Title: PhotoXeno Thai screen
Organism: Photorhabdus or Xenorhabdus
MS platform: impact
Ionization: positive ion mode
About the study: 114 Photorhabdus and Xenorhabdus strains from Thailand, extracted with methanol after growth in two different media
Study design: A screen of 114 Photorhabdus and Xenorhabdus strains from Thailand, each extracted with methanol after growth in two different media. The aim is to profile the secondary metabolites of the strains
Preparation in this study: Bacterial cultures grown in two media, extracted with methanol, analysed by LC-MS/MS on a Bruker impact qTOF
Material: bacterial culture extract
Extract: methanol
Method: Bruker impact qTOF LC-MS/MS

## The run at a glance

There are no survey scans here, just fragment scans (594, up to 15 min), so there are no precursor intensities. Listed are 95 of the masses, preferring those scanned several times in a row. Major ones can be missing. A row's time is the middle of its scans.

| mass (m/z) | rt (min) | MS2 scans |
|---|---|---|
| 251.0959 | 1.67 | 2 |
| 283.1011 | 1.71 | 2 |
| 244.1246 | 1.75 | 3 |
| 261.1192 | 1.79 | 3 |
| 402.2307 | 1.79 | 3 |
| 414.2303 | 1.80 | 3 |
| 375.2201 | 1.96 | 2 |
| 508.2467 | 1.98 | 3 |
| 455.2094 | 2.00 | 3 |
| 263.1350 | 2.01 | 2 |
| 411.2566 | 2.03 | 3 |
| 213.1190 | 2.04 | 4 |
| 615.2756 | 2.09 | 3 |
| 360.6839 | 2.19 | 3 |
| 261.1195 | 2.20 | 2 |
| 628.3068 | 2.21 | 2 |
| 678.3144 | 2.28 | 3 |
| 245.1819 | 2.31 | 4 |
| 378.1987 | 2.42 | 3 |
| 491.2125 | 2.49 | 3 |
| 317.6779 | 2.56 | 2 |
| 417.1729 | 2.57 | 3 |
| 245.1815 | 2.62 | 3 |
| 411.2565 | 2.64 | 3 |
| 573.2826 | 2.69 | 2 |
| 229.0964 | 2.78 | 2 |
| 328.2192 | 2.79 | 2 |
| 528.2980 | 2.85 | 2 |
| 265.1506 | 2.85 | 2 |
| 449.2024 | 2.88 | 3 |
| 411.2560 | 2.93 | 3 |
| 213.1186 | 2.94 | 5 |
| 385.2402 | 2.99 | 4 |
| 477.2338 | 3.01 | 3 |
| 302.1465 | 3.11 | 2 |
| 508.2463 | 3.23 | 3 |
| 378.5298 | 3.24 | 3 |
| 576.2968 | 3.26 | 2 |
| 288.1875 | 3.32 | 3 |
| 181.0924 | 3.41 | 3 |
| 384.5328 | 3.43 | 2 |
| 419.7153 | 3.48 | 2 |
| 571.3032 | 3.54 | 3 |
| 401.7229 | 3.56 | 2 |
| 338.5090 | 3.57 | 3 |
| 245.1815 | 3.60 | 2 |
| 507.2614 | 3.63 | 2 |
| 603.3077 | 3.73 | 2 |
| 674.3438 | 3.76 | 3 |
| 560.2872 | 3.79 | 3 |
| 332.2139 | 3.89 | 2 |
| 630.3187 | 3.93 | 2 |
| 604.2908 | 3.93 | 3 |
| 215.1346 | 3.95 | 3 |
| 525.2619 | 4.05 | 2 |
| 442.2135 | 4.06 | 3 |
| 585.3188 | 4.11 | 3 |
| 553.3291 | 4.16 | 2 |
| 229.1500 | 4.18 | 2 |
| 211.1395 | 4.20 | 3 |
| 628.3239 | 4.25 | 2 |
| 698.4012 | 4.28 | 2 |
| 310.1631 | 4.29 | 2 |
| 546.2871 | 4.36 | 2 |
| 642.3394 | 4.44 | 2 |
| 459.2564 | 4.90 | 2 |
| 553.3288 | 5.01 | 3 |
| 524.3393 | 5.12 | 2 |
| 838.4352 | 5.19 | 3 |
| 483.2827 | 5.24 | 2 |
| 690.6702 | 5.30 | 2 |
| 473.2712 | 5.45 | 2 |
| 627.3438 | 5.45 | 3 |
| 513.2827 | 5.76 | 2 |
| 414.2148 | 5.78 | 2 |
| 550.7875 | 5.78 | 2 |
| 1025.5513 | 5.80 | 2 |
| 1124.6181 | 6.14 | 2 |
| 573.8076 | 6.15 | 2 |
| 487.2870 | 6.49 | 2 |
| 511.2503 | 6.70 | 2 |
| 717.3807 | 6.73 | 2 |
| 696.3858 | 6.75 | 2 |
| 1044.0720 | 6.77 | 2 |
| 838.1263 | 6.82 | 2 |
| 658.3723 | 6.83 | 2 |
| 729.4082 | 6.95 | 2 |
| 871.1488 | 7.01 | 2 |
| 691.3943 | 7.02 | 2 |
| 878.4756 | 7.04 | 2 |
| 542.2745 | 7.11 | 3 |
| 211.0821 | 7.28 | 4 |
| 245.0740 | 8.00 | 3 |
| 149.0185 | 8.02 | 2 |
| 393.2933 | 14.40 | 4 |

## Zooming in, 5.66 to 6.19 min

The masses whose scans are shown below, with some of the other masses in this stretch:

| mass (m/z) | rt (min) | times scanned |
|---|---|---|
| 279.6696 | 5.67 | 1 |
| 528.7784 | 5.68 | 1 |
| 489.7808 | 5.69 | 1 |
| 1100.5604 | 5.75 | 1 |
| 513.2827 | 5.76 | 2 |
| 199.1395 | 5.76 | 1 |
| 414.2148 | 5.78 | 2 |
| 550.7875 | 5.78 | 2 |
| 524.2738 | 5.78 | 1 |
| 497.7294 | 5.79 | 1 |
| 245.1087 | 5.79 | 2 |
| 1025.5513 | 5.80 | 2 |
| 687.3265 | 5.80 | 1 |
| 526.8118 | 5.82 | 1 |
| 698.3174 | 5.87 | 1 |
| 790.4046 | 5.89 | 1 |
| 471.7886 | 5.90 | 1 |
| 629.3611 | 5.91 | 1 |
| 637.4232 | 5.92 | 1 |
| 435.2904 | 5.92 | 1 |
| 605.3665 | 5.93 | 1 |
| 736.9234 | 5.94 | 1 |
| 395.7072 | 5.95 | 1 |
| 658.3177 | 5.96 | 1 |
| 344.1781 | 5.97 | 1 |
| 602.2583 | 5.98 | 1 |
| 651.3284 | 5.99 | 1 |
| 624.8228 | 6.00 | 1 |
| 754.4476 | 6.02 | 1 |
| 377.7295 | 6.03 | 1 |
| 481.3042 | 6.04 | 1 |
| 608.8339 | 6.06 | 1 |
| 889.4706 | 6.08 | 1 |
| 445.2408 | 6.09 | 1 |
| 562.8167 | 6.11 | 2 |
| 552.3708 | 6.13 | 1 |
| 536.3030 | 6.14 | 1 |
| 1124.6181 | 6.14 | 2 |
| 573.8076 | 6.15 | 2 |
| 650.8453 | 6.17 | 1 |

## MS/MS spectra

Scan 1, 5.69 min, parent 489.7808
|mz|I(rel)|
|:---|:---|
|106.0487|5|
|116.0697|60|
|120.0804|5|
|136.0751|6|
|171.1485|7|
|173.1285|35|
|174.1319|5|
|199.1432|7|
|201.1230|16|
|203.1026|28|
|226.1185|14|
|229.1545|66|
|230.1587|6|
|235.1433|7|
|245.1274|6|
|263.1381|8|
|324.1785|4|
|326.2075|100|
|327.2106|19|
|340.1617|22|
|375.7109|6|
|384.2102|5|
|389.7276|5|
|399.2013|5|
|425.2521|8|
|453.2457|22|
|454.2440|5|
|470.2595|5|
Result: Fragments with one fitting formula: 116.0697 C5H10NO2+, 106.0487 C3H8NO3+.

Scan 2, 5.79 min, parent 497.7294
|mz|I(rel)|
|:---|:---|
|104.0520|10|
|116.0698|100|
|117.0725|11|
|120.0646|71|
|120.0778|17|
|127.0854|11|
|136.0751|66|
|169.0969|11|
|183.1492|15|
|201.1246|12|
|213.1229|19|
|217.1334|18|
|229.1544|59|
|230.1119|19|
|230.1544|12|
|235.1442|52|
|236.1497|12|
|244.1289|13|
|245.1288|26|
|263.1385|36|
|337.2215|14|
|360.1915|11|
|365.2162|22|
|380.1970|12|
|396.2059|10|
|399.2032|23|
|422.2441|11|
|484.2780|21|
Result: Fragments with one fitting formula: 120.0646 C4H10NO3+, 116.0698 C5H10NO2+.

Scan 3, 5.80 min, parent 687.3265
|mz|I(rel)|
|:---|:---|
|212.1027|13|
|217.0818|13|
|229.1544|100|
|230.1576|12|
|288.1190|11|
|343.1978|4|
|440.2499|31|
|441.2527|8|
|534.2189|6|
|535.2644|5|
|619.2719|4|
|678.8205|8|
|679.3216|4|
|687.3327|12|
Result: No annotation.

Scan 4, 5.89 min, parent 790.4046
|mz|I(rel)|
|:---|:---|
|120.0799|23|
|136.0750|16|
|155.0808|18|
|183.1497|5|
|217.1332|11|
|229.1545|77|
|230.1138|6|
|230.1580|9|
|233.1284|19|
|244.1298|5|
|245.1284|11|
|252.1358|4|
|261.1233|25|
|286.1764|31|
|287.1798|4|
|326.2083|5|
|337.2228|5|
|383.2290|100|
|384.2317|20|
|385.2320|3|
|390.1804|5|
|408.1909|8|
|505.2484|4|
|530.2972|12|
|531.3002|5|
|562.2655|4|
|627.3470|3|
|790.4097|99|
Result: Likely CCC(C)C(NC(=O)C1CCCN1C(=O)CNC(=O)C1CCCN1C(=O)C(Cc1ccccc1)NC(=O)C1CCCN1C(=O)C(N)Cc1ccc(O)cc1)C(=O)O or a close isomer (C41H55N7O9, [M+H]+).
Assigned peaks: m/z 136.0750 C8H10NO+ | m/z 155.0808 C7H11N2O2+ | m/z 217.1332 C13H17N2O+ | m/z 790.4097 C41H56N7O9+ (precursor)

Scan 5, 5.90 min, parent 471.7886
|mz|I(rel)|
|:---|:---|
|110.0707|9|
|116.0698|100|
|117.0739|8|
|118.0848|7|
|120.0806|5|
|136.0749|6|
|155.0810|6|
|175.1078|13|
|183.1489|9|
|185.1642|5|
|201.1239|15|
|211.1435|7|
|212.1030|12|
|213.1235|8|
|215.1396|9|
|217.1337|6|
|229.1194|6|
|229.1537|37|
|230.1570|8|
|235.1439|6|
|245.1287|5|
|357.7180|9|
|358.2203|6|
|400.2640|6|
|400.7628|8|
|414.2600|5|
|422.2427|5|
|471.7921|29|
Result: Fragments with one fitting formula: 118.0848 C5H12NO2+, 116.0698 C5H10NO2+.

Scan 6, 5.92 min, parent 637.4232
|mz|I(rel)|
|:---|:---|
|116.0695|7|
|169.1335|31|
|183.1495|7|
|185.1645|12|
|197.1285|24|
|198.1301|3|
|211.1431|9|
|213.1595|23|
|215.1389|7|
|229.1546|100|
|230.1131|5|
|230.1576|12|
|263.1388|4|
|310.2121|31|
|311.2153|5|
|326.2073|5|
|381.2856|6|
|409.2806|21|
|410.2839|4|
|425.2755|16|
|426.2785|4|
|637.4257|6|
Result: C32H57N6O7+; most likely C32H56N6O7 as [M+H]+. No structure assigned.
Assigned peaks: m/z 116.0695 C5H10NO2+ | m/z 169.1335 C9H17N2O+ | m/z 185.1645 C10H21N2O+ | m/z 197.1285 C10H17N2O2+ | m/z 211.1431 C11H19N2O2+ | m/z 213.1595 C11H21N2O2+ | m/z 230.1131 C9H16N3O4+ | m/z 409.2806 C21H37N4O4+ | m/z 425.2755 C21H37N4O5+ | m/z 637.4257 C32H57N6O7+ (precursor)

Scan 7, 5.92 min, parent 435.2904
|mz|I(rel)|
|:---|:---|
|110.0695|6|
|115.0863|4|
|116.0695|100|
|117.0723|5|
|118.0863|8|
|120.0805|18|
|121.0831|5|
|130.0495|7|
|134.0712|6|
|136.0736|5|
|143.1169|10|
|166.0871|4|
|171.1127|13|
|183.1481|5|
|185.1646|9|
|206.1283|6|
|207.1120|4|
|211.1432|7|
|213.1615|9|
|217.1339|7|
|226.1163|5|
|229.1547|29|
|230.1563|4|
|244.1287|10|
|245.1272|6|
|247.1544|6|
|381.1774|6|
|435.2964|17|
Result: Fragments with one fitting formula: 118.0863 C5H12NO2+, 116.0695 C5H10NO2+.

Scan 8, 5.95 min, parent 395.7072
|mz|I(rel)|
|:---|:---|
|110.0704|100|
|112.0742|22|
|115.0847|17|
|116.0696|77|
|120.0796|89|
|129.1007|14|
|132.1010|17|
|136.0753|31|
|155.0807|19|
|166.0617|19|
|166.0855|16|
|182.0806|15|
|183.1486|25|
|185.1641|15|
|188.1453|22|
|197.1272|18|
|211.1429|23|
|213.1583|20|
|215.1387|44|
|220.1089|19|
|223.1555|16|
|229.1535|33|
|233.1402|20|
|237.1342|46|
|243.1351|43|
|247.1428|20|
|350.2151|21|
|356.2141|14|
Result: Fragments with one fitting formula: 116.0696 C5H10NO2+, 115.0847 C5H11N2O+.

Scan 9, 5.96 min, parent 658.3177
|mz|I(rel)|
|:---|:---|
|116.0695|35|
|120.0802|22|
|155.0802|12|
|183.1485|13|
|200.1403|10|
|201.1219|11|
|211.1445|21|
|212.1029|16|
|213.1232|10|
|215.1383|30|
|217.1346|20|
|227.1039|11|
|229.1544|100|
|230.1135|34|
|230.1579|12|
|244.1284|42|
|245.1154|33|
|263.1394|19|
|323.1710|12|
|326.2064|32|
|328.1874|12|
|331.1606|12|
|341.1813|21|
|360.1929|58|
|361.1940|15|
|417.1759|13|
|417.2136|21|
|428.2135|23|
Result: Fragments with one fitting formula: 116.0695 C5H10NO2+.

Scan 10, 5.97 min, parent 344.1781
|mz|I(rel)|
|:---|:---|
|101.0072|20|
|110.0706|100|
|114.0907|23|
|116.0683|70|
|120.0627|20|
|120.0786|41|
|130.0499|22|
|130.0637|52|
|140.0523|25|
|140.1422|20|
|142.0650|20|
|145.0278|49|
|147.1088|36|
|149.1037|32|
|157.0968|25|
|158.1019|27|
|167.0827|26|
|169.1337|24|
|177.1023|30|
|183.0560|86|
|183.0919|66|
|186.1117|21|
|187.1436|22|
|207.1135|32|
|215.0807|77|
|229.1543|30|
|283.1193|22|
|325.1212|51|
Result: Fragments with one fitting formula: 140.1422 C9H18N+, 116.0683 C5H10NO2+.

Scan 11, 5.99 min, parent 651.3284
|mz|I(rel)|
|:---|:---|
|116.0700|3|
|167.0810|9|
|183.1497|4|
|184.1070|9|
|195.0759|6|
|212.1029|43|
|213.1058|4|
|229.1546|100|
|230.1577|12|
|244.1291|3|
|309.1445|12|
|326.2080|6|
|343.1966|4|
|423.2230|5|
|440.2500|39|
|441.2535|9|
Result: C30H47N6O10+; most likely C30H46N6O10 as [M+H]+. No structure assigned. This scan alone may not settle the call.
Assigned peaks: m/z 167.0810 C8H11N2O2+ | m/z 184.1070 C8H14N3O2+ | m/z 195.0759 C9H11N2O3+ | m/z 212.1029 C9H14N3O3+

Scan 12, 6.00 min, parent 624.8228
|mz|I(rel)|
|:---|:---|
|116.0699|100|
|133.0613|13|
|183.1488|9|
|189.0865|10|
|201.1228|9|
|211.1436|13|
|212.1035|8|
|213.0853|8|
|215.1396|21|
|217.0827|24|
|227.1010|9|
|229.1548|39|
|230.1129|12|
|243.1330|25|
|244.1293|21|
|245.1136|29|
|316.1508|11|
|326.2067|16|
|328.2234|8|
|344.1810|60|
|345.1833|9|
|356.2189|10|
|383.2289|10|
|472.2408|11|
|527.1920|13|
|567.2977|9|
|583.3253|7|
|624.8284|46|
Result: Fragments with one fitting formula: 116.0699 C5H10NO2+.

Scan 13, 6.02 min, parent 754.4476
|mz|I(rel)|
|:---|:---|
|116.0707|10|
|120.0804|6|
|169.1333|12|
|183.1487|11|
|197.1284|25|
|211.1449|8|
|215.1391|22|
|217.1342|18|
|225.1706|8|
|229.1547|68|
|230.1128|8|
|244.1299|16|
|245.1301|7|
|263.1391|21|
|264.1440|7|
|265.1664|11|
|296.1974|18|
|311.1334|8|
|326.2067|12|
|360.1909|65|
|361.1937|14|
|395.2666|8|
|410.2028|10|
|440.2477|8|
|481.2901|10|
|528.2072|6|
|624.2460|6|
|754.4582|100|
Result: C39H60N7O8+; most likely C39H59N7O8 as [M+H]+. No structure assigned. This scan alone may not settle the call.
Candidates for C39H59N7O8 [M+H]+, with the chance of each: CC(C)C(N)C(=O)N1CCCC1C(=O)NC(C(=O)NC(C(=O)N1CCCC1C(=O)N1CCCC1C(=O)NC(Cc1ccccc1)C(=O)O)C(C)C)C(C)C (in silico) (0.10) | other (0.90)
Assigned peaks: m/z 116.0707 C5H10NO2+ | m/z 169.1333 C9H17N2O+ | m/z 197.1284 C10H17N2O2+ | m/z 217.1342 C13H17N2O+ | m/z 225.1706 C11H21N4O+ | m/z 245.1301 C19H17+ | m/z 311.1334 C13H19N4O5+ | m/z 528.2072 C25H30N5O8+

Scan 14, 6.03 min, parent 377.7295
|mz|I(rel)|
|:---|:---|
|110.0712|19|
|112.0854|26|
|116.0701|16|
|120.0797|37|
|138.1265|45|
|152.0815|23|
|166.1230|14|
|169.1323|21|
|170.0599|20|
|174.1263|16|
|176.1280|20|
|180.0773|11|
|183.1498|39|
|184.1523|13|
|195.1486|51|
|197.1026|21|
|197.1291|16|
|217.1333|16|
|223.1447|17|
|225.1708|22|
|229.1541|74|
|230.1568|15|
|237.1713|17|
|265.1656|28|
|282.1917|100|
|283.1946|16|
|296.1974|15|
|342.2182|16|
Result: Fragments with one fitting formula: 116.0701 C5H10NO2+.

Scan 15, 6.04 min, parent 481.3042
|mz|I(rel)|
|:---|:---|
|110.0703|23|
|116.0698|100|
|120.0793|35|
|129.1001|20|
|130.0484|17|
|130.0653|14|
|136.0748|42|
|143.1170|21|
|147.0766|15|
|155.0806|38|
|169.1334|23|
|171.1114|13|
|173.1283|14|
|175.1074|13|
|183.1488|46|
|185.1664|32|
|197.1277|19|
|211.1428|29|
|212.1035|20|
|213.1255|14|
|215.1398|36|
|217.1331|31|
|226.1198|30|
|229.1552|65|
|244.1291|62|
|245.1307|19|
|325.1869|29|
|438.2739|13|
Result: Fragments with one fitting formula: 116.0698 C5H10NO2+. Formula candidates: C29H41N2O4+, score 0.13.

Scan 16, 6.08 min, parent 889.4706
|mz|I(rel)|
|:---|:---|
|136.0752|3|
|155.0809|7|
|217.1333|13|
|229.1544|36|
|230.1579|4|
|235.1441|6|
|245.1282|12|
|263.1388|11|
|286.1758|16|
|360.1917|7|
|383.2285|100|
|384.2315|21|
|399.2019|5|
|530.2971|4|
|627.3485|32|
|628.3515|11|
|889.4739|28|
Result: [M+H]+ of C46H64N8O10; a weak lead is CCC(C)C(NC(=O)C1CCCN1C(=O)CNC(=O)C1CCCN1C(=O)C(Cc1ccccc1)NC(=O)C1CCCN1C(=O)C(Cc1ccc(O)cc1)NC(=O)C(N)C(C)C)C(=O)O or something close to it. Class: Carboxylic acids and derivatives.
Candidates for C46H64N8O10 [M+H]+, with the chance of each: CCC(C)C(NC(=O)C1CCCN1C(=O)CNC(=O)C1CCCN1C(=O)C(Cc1ccccc1)NC(=O)C1CCCN1C(=O)C(Cc1ccc(O)cc1)NC(=O)C(N)C(C)C)C(=O)O (0.38) | other (0.62)
Assigned peaks: m/z 155.0809 C7H11N2O2+ | m/z 217.1333 C13H17N2O+ | m/z 889.4739 C46H65N8O10+ (precursor)

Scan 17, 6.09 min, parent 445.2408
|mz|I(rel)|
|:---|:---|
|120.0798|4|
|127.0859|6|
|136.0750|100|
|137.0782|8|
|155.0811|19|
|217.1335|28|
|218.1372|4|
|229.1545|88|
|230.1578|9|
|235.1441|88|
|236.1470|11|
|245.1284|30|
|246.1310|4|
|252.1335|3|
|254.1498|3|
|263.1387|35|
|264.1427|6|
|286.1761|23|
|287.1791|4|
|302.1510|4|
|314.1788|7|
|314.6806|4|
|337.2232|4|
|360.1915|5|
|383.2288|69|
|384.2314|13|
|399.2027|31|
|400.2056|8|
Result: Neutral losses: C2H6O to 399.2027. Formula candidates: C23H33N4O5+, score 0.11.

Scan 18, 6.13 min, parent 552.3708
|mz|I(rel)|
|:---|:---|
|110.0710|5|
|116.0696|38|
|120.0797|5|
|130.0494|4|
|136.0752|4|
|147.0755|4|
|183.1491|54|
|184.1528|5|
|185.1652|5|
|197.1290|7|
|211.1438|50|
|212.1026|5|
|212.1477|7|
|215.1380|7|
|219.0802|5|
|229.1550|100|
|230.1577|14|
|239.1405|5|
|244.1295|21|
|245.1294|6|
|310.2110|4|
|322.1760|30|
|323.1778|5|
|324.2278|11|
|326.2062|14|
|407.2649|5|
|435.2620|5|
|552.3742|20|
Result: C28H50N5O6+; most likely C28H49N5O6 as [M+H]+. No structure assigned.
Candidates for C28H49N5O6 [M+H]+, with the chance of each: CCC(C)C(N)C(=O)N1CCCC1C(=O)NC(C(=O)N1CCCC1C(=O)NC(C(=O)O)C(C)CC)C(C)CC (in silico) (0.10) | CC(C)CC(N)C(=O)N1CCCC1C(=O)NC(CC(C)C)C(=O)N1CCCC1C(=O)NC(CC(C)C)C(=O)O (0.04) | other (0.86)
Assigned peaks: m/z 110.0710 C5H8N3+ | m/z 116.0696 C5H10NO2+ | m/z 136.0752 C8H10NO+ | m/z 147.0755 C5H11N2O3+ | m/z 185.1652 C10H21N2O+ | m/z 211.1438 C11H19N2O2+ | m/z 212.1026 C9H14N3O3+ | m/z 219.0802 C16H11O+ | m/z 239.1405 C17H19O+ | m/z 322.1760 C16H24N3O4+ | m/z 324.2278 C17H30N3O3+ | m/z 326.2062 C16H28N3O4+ | m/z 552.3742 C28H50N5O6+ (precursor)

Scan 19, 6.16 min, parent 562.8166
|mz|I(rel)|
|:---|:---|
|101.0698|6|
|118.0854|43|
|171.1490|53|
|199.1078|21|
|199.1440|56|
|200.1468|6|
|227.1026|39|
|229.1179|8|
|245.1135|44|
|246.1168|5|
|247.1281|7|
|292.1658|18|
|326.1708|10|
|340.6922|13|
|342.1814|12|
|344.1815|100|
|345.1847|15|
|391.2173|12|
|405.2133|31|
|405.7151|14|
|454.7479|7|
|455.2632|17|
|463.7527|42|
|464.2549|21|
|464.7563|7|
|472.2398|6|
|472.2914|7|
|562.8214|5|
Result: Fragments with one fitting formula: 118.0854 C5H12NO2+, 101.0698 C4H9N2O+.

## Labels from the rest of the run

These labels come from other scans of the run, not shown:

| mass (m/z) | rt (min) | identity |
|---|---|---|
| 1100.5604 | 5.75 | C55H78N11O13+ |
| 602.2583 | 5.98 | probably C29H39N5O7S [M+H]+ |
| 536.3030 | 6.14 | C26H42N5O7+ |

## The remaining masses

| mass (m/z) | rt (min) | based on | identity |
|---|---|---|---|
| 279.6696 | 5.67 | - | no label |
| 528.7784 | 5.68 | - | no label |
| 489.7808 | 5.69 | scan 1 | no label |
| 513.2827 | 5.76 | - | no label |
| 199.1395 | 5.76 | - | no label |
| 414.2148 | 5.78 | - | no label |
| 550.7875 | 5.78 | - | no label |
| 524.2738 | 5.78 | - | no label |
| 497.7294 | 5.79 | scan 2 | no label |
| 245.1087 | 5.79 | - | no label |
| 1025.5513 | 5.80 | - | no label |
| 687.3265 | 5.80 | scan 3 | no label |
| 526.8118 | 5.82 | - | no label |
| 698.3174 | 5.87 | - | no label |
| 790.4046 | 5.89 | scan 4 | likely CCC(C)C(NC(=O)C1CCCN1C(=O)CNC(=O)C1CCCN1C(=O)C(Cc1ccccc1)NC(=O)C1CCCN1C(=O)C(N)Cc1ccc(O)cc1)C(=O)O or an isomer, C41H55N7O9 [M+H]+ |
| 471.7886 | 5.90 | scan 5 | no label |
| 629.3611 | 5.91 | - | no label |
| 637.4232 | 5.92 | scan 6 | probably C32H56N6O7 [M+H]+ |
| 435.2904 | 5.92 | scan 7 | no label |
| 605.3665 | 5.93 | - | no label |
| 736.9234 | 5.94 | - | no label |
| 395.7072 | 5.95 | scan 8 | no label |
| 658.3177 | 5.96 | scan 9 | no label |
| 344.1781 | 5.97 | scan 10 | no label |
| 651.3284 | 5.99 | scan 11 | probably C30H46N6O10 [M+H]+ |
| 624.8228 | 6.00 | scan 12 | no label |
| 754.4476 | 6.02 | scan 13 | probably C39H59N7O8 [M+H]+ |
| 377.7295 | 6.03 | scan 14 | no label |
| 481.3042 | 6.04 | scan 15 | no label |
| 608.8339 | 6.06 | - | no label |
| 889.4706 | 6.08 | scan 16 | tentatively CCC(C)C(NC(=O)C1CCCN1C(=O)CNC(=O)C1CCCN1C(=O)C(Cc1ccccc1)NC(=O)C1CCCN1C(=O)C(Cc1ccc(O)cc1)NC(=O)C(N)C(C)C)C(=O)O or an isomer, C46H64N8O10 [M+H]+ |
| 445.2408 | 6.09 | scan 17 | no label |
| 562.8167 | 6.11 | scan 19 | no label |
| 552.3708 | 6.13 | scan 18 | probably C28H49N5O6 [M+H]+ |
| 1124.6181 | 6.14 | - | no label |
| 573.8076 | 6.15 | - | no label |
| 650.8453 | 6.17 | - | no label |